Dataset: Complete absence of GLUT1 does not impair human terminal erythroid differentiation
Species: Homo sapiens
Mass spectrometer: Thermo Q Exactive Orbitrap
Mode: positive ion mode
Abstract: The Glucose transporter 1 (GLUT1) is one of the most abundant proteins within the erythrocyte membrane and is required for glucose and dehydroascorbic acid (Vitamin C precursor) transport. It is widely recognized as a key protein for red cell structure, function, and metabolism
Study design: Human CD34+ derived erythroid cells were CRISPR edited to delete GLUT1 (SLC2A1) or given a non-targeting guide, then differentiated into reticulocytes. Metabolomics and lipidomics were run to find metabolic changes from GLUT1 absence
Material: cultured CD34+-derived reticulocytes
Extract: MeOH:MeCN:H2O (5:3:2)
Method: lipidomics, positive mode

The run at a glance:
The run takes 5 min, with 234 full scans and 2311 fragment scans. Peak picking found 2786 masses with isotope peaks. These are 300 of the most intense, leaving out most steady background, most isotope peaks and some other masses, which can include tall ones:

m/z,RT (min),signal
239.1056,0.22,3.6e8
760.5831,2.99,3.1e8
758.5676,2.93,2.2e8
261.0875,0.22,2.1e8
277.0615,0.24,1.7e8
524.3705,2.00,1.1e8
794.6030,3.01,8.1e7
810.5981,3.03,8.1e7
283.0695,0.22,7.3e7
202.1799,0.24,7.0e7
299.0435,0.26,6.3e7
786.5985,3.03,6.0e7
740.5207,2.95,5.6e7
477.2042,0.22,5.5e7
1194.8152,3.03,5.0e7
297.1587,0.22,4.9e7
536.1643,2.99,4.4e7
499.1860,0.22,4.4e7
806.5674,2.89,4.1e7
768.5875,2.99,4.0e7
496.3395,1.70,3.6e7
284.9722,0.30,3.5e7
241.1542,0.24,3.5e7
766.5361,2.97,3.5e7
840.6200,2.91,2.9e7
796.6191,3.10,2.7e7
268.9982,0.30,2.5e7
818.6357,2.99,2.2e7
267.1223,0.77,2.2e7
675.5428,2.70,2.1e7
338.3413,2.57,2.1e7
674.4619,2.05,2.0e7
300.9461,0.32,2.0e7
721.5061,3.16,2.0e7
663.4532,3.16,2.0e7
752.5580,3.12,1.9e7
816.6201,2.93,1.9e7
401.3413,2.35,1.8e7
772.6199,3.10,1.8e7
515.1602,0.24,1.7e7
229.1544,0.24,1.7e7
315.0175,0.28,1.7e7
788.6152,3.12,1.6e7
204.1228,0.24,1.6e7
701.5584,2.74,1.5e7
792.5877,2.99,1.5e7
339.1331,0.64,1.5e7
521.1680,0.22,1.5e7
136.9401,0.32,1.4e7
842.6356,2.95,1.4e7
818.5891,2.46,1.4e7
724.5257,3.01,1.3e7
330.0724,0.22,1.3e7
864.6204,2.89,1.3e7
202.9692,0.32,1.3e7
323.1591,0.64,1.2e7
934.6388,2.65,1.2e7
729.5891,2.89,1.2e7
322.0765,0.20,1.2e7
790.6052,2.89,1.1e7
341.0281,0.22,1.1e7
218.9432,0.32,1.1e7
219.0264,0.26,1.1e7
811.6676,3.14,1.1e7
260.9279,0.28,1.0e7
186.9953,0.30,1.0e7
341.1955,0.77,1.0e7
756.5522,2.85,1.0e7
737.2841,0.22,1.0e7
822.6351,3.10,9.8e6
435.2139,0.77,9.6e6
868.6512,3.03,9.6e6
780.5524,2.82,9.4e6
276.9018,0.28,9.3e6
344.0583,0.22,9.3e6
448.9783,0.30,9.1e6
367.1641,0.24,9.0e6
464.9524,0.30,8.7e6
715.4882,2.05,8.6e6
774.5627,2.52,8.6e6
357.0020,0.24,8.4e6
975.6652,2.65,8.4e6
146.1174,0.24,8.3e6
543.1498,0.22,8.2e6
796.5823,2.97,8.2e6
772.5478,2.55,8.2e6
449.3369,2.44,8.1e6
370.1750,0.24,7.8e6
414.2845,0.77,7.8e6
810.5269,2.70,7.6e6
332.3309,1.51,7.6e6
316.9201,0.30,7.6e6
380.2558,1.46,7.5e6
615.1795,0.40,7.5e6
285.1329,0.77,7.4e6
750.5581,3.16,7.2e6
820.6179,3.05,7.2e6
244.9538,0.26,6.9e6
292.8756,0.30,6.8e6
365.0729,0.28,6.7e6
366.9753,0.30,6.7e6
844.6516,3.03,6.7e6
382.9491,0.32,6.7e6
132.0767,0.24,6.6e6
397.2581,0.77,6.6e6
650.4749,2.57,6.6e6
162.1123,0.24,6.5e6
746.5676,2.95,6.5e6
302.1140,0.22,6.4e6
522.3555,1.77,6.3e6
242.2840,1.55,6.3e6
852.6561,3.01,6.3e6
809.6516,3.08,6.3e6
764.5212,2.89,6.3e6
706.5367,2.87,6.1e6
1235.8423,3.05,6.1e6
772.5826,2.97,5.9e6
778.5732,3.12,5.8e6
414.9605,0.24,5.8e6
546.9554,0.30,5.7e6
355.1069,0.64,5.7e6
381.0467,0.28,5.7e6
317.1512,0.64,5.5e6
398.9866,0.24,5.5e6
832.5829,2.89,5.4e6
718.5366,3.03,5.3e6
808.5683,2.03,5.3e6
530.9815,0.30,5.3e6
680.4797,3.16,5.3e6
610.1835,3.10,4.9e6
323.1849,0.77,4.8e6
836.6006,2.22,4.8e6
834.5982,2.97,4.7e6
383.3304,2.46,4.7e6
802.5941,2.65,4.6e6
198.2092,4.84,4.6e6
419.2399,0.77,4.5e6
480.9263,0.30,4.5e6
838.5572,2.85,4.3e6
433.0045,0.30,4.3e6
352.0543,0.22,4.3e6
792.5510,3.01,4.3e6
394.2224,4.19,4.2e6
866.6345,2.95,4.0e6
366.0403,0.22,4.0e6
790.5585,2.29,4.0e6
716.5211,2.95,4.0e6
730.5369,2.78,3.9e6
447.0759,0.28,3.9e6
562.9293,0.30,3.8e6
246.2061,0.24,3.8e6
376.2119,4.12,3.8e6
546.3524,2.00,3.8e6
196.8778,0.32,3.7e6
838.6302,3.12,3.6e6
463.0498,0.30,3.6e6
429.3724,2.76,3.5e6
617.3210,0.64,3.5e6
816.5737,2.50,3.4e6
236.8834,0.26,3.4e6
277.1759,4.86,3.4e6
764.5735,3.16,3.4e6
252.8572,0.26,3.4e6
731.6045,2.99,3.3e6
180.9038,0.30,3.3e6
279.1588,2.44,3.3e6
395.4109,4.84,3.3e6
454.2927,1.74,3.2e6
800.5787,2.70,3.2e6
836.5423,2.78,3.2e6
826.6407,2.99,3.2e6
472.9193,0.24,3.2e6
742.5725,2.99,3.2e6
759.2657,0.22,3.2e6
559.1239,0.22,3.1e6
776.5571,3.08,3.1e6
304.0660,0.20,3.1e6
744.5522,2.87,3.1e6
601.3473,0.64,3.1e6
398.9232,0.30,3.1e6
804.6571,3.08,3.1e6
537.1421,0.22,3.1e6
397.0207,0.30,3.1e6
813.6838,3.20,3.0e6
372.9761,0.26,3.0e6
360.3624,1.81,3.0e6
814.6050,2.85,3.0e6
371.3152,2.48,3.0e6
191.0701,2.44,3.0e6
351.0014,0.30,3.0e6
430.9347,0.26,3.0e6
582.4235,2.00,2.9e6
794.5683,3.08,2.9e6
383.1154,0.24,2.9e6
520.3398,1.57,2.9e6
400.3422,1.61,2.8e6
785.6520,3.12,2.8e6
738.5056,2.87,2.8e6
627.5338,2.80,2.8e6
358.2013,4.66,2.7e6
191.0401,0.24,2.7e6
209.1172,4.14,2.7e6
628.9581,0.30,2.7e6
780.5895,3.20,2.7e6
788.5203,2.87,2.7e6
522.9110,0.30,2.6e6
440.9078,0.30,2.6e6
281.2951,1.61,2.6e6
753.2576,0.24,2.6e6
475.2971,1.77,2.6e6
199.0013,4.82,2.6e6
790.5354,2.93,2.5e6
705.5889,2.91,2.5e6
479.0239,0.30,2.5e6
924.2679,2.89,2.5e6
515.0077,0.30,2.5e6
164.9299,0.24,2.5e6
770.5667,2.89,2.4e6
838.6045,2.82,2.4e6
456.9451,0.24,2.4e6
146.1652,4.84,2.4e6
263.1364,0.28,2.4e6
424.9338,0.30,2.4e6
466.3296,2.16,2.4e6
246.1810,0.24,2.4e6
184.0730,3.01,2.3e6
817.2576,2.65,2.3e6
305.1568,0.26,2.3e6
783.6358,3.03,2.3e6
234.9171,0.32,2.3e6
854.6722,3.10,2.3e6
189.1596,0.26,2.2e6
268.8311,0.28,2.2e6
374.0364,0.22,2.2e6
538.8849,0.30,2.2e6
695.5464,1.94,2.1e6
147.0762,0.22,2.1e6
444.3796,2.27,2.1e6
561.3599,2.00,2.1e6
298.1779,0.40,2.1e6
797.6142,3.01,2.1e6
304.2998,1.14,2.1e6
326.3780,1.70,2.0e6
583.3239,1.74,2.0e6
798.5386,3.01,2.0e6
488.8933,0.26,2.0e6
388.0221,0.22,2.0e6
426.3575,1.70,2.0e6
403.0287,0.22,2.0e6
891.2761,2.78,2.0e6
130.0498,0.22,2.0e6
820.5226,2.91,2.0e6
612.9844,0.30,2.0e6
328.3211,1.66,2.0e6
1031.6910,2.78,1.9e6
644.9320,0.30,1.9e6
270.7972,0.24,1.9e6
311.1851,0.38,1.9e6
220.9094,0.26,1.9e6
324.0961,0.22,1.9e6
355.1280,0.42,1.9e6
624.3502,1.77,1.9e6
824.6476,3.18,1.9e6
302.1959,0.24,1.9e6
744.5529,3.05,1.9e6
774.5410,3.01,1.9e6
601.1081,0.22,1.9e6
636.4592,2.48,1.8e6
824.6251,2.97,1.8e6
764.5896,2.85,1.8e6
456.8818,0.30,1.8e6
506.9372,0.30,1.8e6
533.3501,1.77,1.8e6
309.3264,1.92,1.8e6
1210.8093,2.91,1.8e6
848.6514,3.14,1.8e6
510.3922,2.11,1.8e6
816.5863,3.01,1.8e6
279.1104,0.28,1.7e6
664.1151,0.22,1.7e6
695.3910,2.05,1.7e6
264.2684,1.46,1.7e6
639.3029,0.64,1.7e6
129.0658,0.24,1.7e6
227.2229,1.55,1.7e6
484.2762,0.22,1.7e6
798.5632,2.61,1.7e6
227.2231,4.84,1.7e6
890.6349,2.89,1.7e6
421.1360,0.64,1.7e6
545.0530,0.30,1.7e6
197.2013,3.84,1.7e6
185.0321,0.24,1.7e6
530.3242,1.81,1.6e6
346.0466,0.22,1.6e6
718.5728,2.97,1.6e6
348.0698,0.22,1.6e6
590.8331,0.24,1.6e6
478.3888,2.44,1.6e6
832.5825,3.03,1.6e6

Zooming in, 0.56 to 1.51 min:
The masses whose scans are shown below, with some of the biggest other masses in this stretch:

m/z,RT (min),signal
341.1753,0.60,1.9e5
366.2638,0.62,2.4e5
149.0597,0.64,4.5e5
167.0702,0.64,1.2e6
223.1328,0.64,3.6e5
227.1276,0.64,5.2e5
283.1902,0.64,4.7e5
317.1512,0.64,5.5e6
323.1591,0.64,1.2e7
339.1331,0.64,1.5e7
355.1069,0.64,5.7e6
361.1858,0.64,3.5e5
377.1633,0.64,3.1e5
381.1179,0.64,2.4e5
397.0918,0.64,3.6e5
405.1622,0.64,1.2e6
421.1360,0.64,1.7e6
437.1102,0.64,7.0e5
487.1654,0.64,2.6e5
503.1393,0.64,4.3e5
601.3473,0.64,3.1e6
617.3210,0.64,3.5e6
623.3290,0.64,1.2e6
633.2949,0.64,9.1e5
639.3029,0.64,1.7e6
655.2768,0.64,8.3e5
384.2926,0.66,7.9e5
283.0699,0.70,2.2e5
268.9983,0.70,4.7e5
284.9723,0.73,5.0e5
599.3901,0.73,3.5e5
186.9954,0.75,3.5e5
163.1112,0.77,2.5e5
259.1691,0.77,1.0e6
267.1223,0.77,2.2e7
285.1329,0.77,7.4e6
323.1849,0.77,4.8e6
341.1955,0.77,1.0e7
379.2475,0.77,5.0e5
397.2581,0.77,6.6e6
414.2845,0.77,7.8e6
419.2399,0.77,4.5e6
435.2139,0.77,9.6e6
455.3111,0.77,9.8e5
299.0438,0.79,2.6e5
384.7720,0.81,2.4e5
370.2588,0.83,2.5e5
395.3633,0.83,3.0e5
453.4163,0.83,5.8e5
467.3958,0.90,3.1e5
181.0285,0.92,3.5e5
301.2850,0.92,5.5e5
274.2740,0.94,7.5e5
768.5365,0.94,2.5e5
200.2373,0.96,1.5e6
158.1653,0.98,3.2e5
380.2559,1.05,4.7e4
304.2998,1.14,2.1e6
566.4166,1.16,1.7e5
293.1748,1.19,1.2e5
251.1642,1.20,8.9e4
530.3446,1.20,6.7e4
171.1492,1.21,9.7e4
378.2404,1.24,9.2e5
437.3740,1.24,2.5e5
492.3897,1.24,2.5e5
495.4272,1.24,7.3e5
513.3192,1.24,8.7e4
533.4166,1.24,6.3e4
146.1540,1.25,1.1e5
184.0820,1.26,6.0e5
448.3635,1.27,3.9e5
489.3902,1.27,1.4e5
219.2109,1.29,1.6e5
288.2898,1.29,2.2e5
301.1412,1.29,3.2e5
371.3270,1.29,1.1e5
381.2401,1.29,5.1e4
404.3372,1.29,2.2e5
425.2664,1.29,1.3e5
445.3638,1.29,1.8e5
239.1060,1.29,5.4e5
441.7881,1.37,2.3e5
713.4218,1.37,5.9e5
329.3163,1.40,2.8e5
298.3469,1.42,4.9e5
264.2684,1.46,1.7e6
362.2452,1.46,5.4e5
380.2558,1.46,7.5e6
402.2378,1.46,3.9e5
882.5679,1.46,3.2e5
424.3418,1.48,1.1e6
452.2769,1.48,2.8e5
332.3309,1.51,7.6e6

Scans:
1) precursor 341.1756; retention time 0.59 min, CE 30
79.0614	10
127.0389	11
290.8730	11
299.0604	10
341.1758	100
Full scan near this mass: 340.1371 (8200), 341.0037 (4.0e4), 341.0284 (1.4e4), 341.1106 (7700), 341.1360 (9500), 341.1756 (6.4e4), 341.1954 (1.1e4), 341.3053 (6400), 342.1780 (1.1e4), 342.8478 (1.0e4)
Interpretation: Tentative composition C21H25O4+. Another ion of the same compound would help confirm this. The spectrum may be mixed.

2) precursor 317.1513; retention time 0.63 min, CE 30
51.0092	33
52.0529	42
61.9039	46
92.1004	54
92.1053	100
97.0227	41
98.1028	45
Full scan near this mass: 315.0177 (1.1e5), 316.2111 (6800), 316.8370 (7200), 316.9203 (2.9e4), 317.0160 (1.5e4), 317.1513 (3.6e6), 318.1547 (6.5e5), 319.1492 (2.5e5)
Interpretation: Tentative composition C17H26KO3+. Another ion of the same compound would help confirm this. Some main peaks are unassigned, so the spectrum may be mixed.

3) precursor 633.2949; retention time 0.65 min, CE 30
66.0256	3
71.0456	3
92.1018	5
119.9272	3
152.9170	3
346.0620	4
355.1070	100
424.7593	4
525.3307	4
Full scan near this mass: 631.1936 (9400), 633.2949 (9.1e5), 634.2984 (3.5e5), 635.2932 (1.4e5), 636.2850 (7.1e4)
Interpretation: Candidate ion formulas, none certain: C30H49O12S+ 0.08.

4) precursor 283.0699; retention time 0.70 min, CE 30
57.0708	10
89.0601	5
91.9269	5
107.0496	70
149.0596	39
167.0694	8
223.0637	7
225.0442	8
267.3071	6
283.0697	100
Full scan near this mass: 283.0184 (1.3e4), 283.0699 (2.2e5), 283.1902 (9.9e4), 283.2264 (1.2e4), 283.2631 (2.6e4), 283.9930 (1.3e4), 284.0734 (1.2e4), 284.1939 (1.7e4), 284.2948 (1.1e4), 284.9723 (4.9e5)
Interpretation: Not annotated.

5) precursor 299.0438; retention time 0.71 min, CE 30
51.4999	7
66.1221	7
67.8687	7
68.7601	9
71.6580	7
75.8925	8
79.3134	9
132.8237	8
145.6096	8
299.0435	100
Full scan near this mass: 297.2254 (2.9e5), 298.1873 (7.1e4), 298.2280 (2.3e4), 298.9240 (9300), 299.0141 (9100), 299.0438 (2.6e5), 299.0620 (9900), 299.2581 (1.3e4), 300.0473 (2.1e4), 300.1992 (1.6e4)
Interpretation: Tentative composition C8H17KN2NaO4S+. Another ion of the same compound would help confirm this.

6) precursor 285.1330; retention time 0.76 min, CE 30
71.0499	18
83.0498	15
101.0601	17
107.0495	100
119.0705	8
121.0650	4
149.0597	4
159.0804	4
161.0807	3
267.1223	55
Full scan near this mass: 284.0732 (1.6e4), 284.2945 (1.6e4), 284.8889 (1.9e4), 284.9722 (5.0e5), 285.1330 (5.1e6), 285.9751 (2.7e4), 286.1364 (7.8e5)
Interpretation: C14H21O6+; most likely C14H20O6 as [M+H]+. No structure assigned. Estimated probability 1.00. Likely class: Fatty Acyls.
Annotated peaks: 159.0804 = C11H11O+; 149.0597 = C9H9O2+ (C5H12O4 lost); 119.0705 = C5H11O3+ (C9H10O3 lost); 107.0495 = C7H7O+ (C7H14O5 lost); 101.0601 = C5H9O2+ (C9H12O4 lost); 83.0498 = C5H7O+; 71.0499 = C4H7O+
Possible structures for C14H20O6 [M+H]+ (probability): O=C(CCc1ccc(O)cc1)OCC(CO)(CO)CO (in silico): 0.18; none of these: 0.82

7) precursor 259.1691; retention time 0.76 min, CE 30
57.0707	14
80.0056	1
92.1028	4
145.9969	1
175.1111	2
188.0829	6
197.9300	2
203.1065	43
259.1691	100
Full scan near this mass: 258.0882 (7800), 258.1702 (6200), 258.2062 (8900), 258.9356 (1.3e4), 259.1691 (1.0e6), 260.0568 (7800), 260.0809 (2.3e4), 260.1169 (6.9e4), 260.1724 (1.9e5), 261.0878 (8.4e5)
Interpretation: Composition C17H23O2+; not identified further. Estimated probability 0.99.
Annotated peaks: 259.1691 = C17H23O2+ precursor; 203.1065 = C13H15O2+ (C4H8 lost); 188.0829 = C12H12O2+•; 57.0707 = C4H9+

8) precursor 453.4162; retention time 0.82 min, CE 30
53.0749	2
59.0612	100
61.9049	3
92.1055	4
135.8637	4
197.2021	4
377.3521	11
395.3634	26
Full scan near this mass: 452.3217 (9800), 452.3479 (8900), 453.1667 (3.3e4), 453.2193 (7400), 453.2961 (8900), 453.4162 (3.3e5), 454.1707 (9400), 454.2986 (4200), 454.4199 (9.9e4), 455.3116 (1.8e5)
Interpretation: Candidate ion formulas, none certain: C26H53N4O2+ 0.34.

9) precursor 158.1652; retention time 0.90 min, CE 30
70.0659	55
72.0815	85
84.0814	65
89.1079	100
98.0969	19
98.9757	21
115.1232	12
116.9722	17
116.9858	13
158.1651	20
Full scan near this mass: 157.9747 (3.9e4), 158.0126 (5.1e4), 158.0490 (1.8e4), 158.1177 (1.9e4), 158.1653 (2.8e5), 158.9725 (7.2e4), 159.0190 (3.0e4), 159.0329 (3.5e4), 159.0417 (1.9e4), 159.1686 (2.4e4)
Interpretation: C8H20N3+; most likely C8H19N3 as [M+H]+. No structure assigned. Estimated probability 0.94. Likely class: Organonitrogen compounds.
Annotated peaks: 158.1651 = C8H20N3+ precursor; 115.1232 = C6H15N2+ (C2H5N lost); 98.0969 = C6H12N+ (C2H8N2 lost); 89.1079 = C4H13N2+ (C4H7N lost); 84.0814 = C5H10N+ (C3H10N2 lost); 72.0815 = C4H10N+ (C4H10N2 lost); 70.0659 = C4H8N+ (C4H12N2 lost)
Possible structures for C8H19N3 [M+H]+ (probability): NCC=CCNCCCCN (in silico): 0.15; CNCCCNCC=CCN (in silico): 0.03; none of these: 0.82

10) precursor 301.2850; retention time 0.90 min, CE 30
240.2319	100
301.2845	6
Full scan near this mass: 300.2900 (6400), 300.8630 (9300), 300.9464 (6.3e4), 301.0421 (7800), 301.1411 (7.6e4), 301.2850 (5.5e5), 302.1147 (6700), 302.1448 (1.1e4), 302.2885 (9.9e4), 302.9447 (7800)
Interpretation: Composition C17H37N2O2+; not identified further. Estimated probability 0.95.
Annotated peaks: 301.2845 = C17H37N2O2+ precursor; 240.2319 = C15H30NO+ (C2H7NO lost)
Possible structures for C17H36N2O2 [M+H]+ (probability): lauramidopropyl dimethylamine oxide, CCCCCCCCCCCC(=O)NCCC[N+](C)(C)[O-]: 0.48; N-[2-(2-hydroxyethylamino)ethyl]tridecanamide, CCCCCCCCCCCCC(=O)NCCNCCO: 0.07; N-[3-(2-hydroxyethylamino)propyl]dodecanamide, CCCCCCCCCCCC(=O)NCCCNCCO: 0.05; none of these: 0.40

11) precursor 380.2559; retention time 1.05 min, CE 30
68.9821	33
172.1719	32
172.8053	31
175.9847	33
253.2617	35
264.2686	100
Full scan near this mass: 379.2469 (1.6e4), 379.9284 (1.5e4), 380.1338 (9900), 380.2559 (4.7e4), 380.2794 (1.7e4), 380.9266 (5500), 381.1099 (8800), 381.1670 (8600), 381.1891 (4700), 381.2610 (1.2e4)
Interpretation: Tentative composition C18H39NO5P+. Some main peaks are unassigned, so the spectrum may be mixed.

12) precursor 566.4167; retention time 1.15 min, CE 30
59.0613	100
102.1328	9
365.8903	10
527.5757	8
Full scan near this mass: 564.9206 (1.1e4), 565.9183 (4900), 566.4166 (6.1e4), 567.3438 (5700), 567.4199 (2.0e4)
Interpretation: Tentative composition C31H56N3O6+. Estimated probability 0.54.
Annotated peaks: 59.0613 = C2H7N2+
Possible structures for C31H55N3O6 [M+H]+ (probability): Enocitabine, CCCCCCCCCCCCCCCCCCCCCC(=O)Nc1ccn(C2OC(CO)C(O)C2O)c(=O)n1: 0.41; none of these: 0.59

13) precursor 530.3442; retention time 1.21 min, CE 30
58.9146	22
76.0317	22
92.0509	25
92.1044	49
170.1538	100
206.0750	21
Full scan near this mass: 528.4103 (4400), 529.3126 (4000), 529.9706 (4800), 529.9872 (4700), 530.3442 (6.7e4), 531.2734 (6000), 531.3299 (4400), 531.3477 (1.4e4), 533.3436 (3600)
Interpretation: Tentative composition C26H53KNO7+. Another ion of the same compound would help confirm this. Estimated probability 0.62.
Annotated peaks: 170.1538 = C10H20NO+; 76.0317 = C6H4+•

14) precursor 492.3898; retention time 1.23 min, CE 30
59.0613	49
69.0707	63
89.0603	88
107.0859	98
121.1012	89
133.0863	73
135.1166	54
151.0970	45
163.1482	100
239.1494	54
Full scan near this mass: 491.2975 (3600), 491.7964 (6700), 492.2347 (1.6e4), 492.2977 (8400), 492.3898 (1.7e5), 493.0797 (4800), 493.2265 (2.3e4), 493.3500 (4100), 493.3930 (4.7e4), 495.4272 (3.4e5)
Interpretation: Composition C26H54NO7+; not identified further. Estimated probability 0.93.
Annotated peaks: 239.1494 = C10H23O6+; 163.1482 = C12H19+; 151.0970 = C6H15O4+; 135.1166 = C10H15+; 121.1012 = C9H13+; 107.0859 = C8H11+; 69.0707 = C5H9+

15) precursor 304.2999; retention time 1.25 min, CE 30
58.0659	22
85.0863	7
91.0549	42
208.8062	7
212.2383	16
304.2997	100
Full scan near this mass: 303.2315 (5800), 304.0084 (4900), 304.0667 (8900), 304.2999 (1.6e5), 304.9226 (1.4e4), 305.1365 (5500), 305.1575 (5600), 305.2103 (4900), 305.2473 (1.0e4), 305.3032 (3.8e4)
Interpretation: [M]+ of C21H38N: Benzododecinium, CCCCCCCCCCCC[N+](C)(C)Cc1ccccc1, or an isomer much like it. Estimated probability 0.96. Likely class: Benzene and substituted derivatives.
Annotated peaks: 304.2997 = C21H38N+ precursor; 212.2383 = C14H30N+ (C7H8 lost); 91.0549 = C7H7+; 58.0659 = C3H8N+

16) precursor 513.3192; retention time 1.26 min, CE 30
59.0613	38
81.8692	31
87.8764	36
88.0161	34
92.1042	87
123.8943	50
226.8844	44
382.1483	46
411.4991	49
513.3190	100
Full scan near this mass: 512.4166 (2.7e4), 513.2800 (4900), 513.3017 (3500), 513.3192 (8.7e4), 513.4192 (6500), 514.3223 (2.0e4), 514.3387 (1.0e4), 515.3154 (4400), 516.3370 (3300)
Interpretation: Composition C26H50KO7+; not identified further. Another ion of the same compound would help confirm this. Some main peaks are unassigned, so the spectrum may be mixed.

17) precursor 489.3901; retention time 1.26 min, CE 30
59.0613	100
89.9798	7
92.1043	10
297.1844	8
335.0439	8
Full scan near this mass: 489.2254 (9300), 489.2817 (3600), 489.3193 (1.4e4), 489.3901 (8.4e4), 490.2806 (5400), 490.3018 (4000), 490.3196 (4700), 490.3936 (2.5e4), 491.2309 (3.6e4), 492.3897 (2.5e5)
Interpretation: Tentative composition C26H53N2O6+. Another ion of the same compound would help confirm this. Estimated probability 0.53.
Annotated peaks: 59.0613 = C2H7N2+

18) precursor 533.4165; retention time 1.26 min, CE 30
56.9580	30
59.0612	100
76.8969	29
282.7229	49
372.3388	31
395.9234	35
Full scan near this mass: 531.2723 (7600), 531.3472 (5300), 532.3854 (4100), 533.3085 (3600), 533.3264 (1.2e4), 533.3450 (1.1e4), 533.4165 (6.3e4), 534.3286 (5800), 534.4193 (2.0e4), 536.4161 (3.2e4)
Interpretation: Tentative composition C28H57N2O7+. Another ion of the same compound would help confirm this. Some main peaks are unassigned, so the spectrum may be mixed.

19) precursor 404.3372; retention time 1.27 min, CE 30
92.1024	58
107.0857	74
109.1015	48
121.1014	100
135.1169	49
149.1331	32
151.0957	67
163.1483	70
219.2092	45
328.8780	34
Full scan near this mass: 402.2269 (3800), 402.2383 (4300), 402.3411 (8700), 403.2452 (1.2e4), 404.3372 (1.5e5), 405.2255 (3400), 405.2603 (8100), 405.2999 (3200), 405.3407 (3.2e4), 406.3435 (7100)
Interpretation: C22H46NO5+; most likely C22H42O5 as [M+NH4]+. No structure assigned. Estimated probability 0.80.
Annotated peaks: 163.1483 = C12H19+; 149.1331 = C11H17+; 135.1169 = C10H15+; 121.1014 = C9H13+; 109.1015 = C8H13+; 107.0857 = C8H11+

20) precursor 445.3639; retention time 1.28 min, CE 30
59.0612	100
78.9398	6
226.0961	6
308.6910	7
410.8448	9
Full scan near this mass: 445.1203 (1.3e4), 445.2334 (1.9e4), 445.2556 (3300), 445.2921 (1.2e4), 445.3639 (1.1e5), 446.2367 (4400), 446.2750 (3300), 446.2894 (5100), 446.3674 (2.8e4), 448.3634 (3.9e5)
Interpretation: Tentative composition C24H49N2O5+. Another ion of the same compound would help confirm this. Estimated probability 0.60.
Annotated peaks: 59.0612 = C2H7N2+

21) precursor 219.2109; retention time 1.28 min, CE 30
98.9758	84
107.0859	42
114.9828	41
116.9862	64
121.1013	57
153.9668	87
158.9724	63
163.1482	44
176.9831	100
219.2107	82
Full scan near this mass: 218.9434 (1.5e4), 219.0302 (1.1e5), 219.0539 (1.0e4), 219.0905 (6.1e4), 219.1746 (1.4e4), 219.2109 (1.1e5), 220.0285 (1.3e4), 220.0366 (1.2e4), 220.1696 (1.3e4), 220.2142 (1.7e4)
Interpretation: Tentative composition C16H27+. Some main peaks are unassigned, so the spectrum may be mixed. The spectrum may be mixed.

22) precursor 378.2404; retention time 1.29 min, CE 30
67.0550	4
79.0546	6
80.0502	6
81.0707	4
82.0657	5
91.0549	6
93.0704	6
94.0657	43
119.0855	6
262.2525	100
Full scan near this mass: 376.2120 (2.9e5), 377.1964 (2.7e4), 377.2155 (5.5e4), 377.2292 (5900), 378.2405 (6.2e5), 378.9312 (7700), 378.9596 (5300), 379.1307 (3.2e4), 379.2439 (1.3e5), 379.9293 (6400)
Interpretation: Composition C18H37NO5P+; not identified further.

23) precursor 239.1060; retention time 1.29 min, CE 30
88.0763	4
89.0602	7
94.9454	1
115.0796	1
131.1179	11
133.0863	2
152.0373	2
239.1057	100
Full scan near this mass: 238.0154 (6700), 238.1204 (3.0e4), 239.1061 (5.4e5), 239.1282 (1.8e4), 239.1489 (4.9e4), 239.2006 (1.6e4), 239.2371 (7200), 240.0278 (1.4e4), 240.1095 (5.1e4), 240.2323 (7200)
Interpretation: 4-(2-Hydroxyethyl)-1-piperazineethanesulfonic acid, O=S(=O)(O)CCN1CCN(CCO)CC1; C8H18N2O4S, [M+H]+. No standard was run. Estimated probability 0.95. Likely class: Diazinanes.
Annotated peaks: 239.1057 = C8H19N2O4S+ precursor; 152.0373 = C4H10NO3S+ (C4H9NO lost); 133.0863 = C6H13O3+ (C2H6N2OS lost); 131.1179 = C6H15N2O+ (piece *N1CCN(CCO)CC1); 89.0602 = C4H9O2+ (C4H10N2O2S lost); 88.0763 = C4H10NO+ (C4H9NO3S lost)
Possible structures for C8H18N2O4S [M+H]+ (probability): 4-(2-Hydroxyethyl)-1-piperazineethanesulfonic acid, O=S(=O)(O)CCN1CCN(CCO)CC1: 0.95; none of these: 0.05

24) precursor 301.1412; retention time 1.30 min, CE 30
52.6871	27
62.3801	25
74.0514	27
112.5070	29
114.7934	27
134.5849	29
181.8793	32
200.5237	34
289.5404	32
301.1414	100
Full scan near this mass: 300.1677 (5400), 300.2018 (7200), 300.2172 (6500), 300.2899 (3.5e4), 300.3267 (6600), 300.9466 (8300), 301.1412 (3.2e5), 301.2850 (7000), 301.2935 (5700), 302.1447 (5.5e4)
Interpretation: Composition C16H22NaO4+; not identified further. Another ion of the same compound would help confirm this. Some main peaks are unassigned, so the spectrum may be mixed.

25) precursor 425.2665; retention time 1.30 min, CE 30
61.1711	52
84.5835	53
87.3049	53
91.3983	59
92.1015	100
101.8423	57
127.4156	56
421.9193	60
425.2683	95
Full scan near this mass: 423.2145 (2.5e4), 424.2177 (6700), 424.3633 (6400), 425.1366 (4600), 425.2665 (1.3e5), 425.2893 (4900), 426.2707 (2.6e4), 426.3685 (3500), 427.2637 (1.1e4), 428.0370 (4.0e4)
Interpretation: Comes out with scan 19, and together they fit one molecule, C22H42O5, as [M+NH4]+ there and [M+K]+ here. The ion is then C22H42KO5+.

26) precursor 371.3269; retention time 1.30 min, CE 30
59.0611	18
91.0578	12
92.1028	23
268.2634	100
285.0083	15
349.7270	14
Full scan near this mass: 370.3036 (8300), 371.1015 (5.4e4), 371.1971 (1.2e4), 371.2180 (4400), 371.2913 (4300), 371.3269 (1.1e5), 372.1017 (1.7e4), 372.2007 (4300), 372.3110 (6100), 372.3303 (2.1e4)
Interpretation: Tentative composition C21H43N2O3+. Estimated probability 0.68.
Annotated peaks: 268.2634 = C17H34NO+ (C4H9NO2 lost); 59.0611 = C2H7N2+

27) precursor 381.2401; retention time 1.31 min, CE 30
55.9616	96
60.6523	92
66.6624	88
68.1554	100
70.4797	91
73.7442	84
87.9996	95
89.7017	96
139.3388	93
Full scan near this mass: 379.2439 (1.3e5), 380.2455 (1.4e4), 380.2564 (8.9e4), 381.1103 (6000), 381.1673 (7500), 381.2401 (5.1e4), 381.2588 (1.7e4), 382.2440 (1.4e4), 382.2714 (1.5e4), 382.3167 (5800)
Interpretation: Tentative composition C18H38O6P+. Another ion of the same compound would help confirm this. Some main peaks are unassigned, so the spectrum may be mixed.

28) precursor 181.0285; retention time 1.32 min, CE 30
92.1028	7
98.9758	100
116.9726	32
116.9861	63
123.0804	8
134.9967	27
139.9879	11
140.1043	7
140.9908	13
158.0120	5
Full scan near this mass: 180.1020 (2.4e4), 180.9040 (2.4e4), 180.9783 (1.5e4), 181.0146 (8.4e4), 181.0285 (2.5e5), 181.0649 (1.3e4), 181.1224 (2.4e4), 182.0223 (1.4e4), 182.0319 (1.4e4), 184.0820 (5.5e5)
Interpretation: Reads as inorganic or metal-containing ion. Estimated probability 0.80.

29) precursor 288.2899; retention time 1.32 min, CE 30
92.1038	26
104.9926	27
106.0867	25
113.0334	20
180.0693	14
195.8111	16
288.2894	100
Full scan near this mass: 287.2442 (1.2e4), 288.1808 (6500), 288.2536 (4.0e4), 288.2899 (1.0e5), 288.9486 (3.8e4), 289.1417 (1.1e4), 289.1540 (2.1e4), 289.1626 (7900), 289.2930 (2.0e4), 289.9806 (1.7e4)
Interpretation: Tentative composition C17H38NO2+.

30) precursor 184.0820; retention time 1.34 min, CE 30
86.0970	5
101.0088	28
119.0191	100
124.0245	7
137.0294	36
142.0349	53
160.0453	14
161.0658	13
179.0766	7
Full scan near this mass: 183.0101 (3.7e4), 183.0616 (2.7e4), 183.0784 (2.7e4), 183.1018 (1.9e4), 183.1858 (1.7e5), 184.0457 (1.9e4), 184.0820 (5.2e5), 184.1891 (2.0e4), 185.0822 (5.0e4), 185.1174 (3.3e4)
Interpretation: Reads as magnesium adduct ion (MgC7H14NO3+). Estimated probability 0.67.

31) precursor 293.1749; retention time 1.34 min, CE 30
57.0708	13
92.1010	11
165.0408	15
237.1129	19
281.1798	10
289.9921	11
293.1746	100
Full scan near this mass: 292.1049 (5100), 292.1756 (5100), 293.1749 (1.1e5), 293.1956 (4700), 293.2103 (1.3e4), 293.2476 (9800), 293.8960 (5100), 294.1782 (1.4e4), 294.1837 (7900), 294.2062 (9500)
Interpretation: Composition C17H25O4+; not identified further. This scan alone may not settle the call.

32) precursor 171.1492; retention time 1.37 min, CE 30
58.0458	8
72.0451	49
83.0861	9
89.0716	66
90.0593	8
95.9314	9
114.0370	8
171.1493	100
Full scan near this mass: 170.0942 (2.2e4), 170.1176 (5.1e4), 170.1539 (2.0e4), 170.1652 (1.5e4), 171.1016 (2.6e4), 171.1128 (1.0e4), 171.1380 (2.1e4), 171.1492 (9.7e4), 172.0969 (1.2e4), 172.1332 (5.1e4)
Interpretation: C9H19N2O+; most likely C9H18N2O as [M+H]+. No structure assigned. Estimated probability 0.88.
Annotated peaks: 171.1493 = C9H19N2O+ precursor; 89.0716 = C3H9N2O+ (C6H10 lost); 83.0861 = C6H11+ (C3H8N2O lost); 72.0451 = C3H6NO+ (C6H13N lost)
Possible structures for C9H18N2O [M+H]+ (probability): 3-Cyclohexyl-1,1-dimethylurea, CN(C)C(=O)NC1CCCCC1: 0.14; none of these: 0.86

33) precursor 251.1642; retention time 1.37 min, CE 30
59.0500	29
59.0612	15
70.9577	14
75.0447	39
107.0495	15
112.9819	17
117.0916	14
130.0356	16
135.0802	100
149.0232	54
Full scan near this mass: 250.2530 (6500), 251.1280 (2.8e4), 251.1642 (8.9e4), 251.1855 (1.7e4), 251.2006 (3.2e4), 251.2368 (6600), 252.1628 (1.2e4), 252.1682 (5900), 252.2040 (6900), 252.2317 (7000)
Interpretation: Tentative composition C15H23O3+. Estimated probability 0.58. The spectrum may be mixed.
Annotated peaks: 135.0802 = C9H11O+ (C6H12O2 lost); 117.0916 = C6H13O2+ (C9H10O lost); 107.0495 = C7H7O+ (C8H16O2 lost); 75.0447 = C3H7O2+ (C12H16O lost); 59.0500 = C3H7O+ (C12H16O2 lost)

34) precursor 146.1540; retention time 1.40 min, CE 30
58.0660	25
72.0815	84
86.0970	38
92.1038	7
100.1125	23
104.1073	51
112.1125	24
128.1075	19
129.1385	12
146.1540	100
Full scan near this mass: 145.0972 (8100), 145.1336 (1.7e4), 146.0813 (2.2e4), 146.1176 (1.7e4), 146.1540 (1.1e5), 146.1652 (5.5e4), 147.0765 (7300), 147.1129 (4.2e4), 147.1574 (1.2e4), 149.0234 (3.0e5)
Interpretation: C8H20NO+; most likely C8H19NO as [M+H]+. No structure assigned. Estimated probability 0.86. Likely class: Organonitrogen compounds.
Annotated peaks: 146.1540 = C8H20NO+ precursor; 112.1125 = C7H14N+; 104.1073 = C5H14NO+ (C3H6 lost); 100.1125 = C6H14N+ (C2H6O lost); 86.0970 = C5H12N+ (C3H8O lost); 72.0815 = C4H10N+ (C4H10O lost); 58.0660 = C3H8N+ (C5H12O lost)

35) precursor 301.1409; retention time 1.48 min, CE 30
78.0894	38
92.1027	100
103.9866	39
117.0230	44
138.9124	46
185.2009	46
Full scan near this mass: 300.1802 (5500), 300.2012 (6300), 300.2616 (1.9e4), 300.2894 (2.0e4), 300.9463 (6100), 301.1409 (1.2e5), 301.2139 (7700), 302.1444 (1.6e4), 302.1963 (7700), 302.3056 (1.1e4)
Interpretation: Composition C16H22NaO4+; not identified further. Another ion of the same compound would help confirm this. Some main peaks are unassigned, so the spectrum may be mixed.

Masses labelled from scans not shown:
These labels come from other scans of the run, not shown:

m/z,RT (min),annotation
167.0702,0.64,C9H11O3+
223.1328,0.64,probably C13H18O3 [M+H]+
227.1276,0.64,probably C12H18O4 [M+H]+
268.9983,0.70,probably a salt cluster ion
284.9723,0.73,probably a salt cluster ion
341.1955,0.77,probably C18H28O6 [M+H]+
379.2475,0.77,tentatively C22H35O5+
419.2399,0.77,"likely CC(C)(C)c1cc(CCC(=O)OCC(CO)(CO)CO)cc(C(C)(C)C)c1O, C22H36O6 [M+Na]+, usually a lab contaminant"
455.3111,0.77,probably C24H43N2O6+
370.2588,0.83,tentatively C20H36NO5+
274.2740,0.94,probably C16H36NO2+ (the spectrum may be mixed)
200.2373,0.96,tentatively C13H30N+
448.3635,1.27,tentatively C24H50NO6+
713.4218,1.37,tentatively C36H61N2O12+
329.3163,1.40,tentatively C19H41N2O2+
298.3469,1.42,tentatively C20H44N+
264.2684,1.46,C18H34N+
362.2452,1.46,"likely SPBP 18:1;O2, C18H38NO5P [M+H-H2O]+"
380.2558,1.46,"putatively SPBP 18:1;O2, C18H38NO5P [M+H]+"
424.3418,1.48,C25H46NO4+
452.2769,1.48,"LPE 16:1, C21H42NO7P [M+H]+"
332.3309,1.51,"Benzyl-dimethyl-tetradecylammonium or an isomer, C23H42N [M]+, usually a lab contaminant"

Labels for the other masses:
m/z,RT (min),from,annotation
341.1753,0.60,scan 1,tentatively C21H25O4+ (the spectrum may be mixed)
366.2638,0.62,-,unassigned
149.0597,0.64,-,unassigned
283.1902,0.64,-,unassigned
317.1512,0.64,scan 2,tentatively C17H26KO3+ (the spectrum may be mixed)
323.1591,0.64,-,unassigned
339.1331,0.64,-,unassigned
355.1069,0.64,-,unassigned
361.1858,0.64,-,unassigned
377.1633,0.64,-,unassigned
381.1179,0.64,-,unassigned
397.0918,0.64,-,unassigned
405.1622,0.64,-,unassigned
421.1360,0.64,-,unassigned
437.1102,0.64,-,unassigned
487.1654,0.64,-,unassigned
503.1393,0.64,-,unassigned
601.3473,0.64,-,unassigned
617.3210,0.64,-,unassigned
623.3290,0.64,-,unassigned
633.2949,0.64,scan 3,unassigned
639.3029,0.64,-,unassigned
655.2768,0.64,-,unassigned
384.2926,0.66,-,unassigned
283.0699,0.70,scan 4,unassigned
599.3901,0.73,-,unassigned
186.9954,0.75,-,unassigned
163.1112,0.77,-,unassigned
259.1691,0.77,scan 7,C17H23O2+
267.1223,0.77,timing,probably [M+H-H2O]+ of the molecule that gives 285.1329 (C14H20O6)
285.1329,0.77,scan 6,probably C14H20O6 [M+H]+
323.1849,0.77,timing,probably [M+H-H2O]+ of the molecule that gives 341.1955 (C18H28O6)
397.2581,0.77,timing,"probably [M+H]+ of the molecule that gives 419.2399 (C22H36O6), usually a lab contaminant"
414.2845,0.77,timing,"probably [M+NH4]+ of the molecule that gives 419.2399 (C22H36O6), usually a lab contaminant"
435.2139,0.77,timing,"probably [M+K]+ of the molecule that gives 419.2399 (C22H36O6), usually a lab contaminant"
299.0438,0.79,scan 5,tentatively C8H17KN2NaO4S+
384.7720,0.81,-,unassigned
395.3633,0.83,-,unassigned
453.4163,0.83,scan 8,unassigned
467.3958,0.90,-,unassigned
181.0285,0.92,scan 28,probably an inorganic or metal-containing ion
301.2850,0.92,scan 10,C17H37N2O2+
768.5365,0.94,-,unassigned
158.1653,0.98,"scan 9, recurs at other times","probably C8H19N3 [M+H]+ (perhaps background, or a peak's tail)"
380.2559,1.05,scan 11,tentatively C18H39NO5P+ (the spectrum may be mixed)
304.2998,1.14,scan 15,"Benzododecinium or an isomer, C21H38N [M]+, usually a lab contaminant"
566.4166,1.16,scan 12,tentatively C31H56N3O6+
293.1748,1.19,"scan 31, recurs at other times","probably C17H25O4+ (perhaps background, or a peak's tail)"
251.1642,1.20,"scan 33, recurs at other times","tentatively C15H23O3+ (the spectrum may be mixed) (perhaps background, or a peak's tail)"
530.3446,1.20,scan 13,tentatively C26H53KNO7+
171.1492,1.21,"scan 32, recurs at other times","probably C9H18N2O [M+H]+ (perhaps background, or a peak's tail)"
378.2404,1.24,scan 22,probably C18H37NO5P+
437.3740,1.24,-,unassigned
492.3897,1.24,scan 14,C26H54NO7+
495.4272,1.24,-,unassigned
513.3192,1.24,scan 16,probably C26H50KO7+ (the spectrum may be mixed)
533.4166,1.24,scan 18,tentatively C28H57N2O7+ (the spectrum may be mixed)
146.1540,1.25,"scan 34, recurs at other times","probably C8H19NO [M+H]+ (perhaps background, or a peak's tail)"
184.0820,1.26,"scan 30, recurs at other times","probably a magnesium adduct ion (perhaps background, or a peak's tail)"
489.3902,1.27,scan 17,tentatively C26H53N2O6+
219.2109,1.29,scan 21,tentatively C16H27+ (the spectrum may be mixed)
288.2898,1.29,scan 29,tentatively C17H38NO2+
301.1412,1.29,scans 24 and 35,probably C16H22NaO4+ (the spectrum may be mixed)
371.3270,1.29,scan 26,tentatively C21H43N2O3+
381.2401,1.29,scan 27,tentatively C18H38O6P+ (the spectrum may be mixed)
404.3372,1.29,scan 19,probably C22H42O5 [M+NH4]+
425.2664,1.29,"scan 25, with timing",probably [M+K]+ of the molecule that gives 404.3372 (C22H42O5)
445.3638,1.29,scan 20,tentatively C24H49N2O5+
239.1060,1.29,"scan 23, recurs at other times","4-(2-Hydroxyethyl)-1-piperazineethanesulfonic acid, C8H18N2O4S [M+H]+, usually a lab contaminant (perhaps background, or a peak's tail)"
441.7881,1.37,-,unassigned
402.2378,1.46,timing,probably [M+Na]+ of the molecule that gives 380.2558 (putatively SPBP 18:1;O2)
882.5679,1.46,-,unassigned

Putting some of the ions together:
- At 0.77 min, 4 masses probably come from one molecule, likely CC(C)(C)c1cc(CCC(=O)OCC(CO)(CO)CO)cc(C(C)(C)C)c1O (C22H36O6), usually a lab contaminant: 419.2399 [M+Na]+, 397.2581 [M+H]+, 414.2845 [M+NH4]+ and 435.2139 [M+K]+.
- At 0.77 min, 2 masses probably come from one molecule, C14H20O6: 285.1329 [M+H]+ and 267.1223 [M+H-H2O]+.
- At 0.77 min, 2 masses probably come from one molecule, C18H28O6: 341.1955 [M+H]+ and 323.1849 [M+H-H2O]+.
- At 1.29 min, 2 masses probably come from one molecule, C22H42O5: 404.3372 [M+NH4]+ and 425.2664 [M+K]+.
- At 1.46 min, 2 masses probably come from one molecule, putatively SPBP 18:1;O2 (C18H38NO5P): 380.2558 [M+H]+ and 402.2378 [M+Na]+.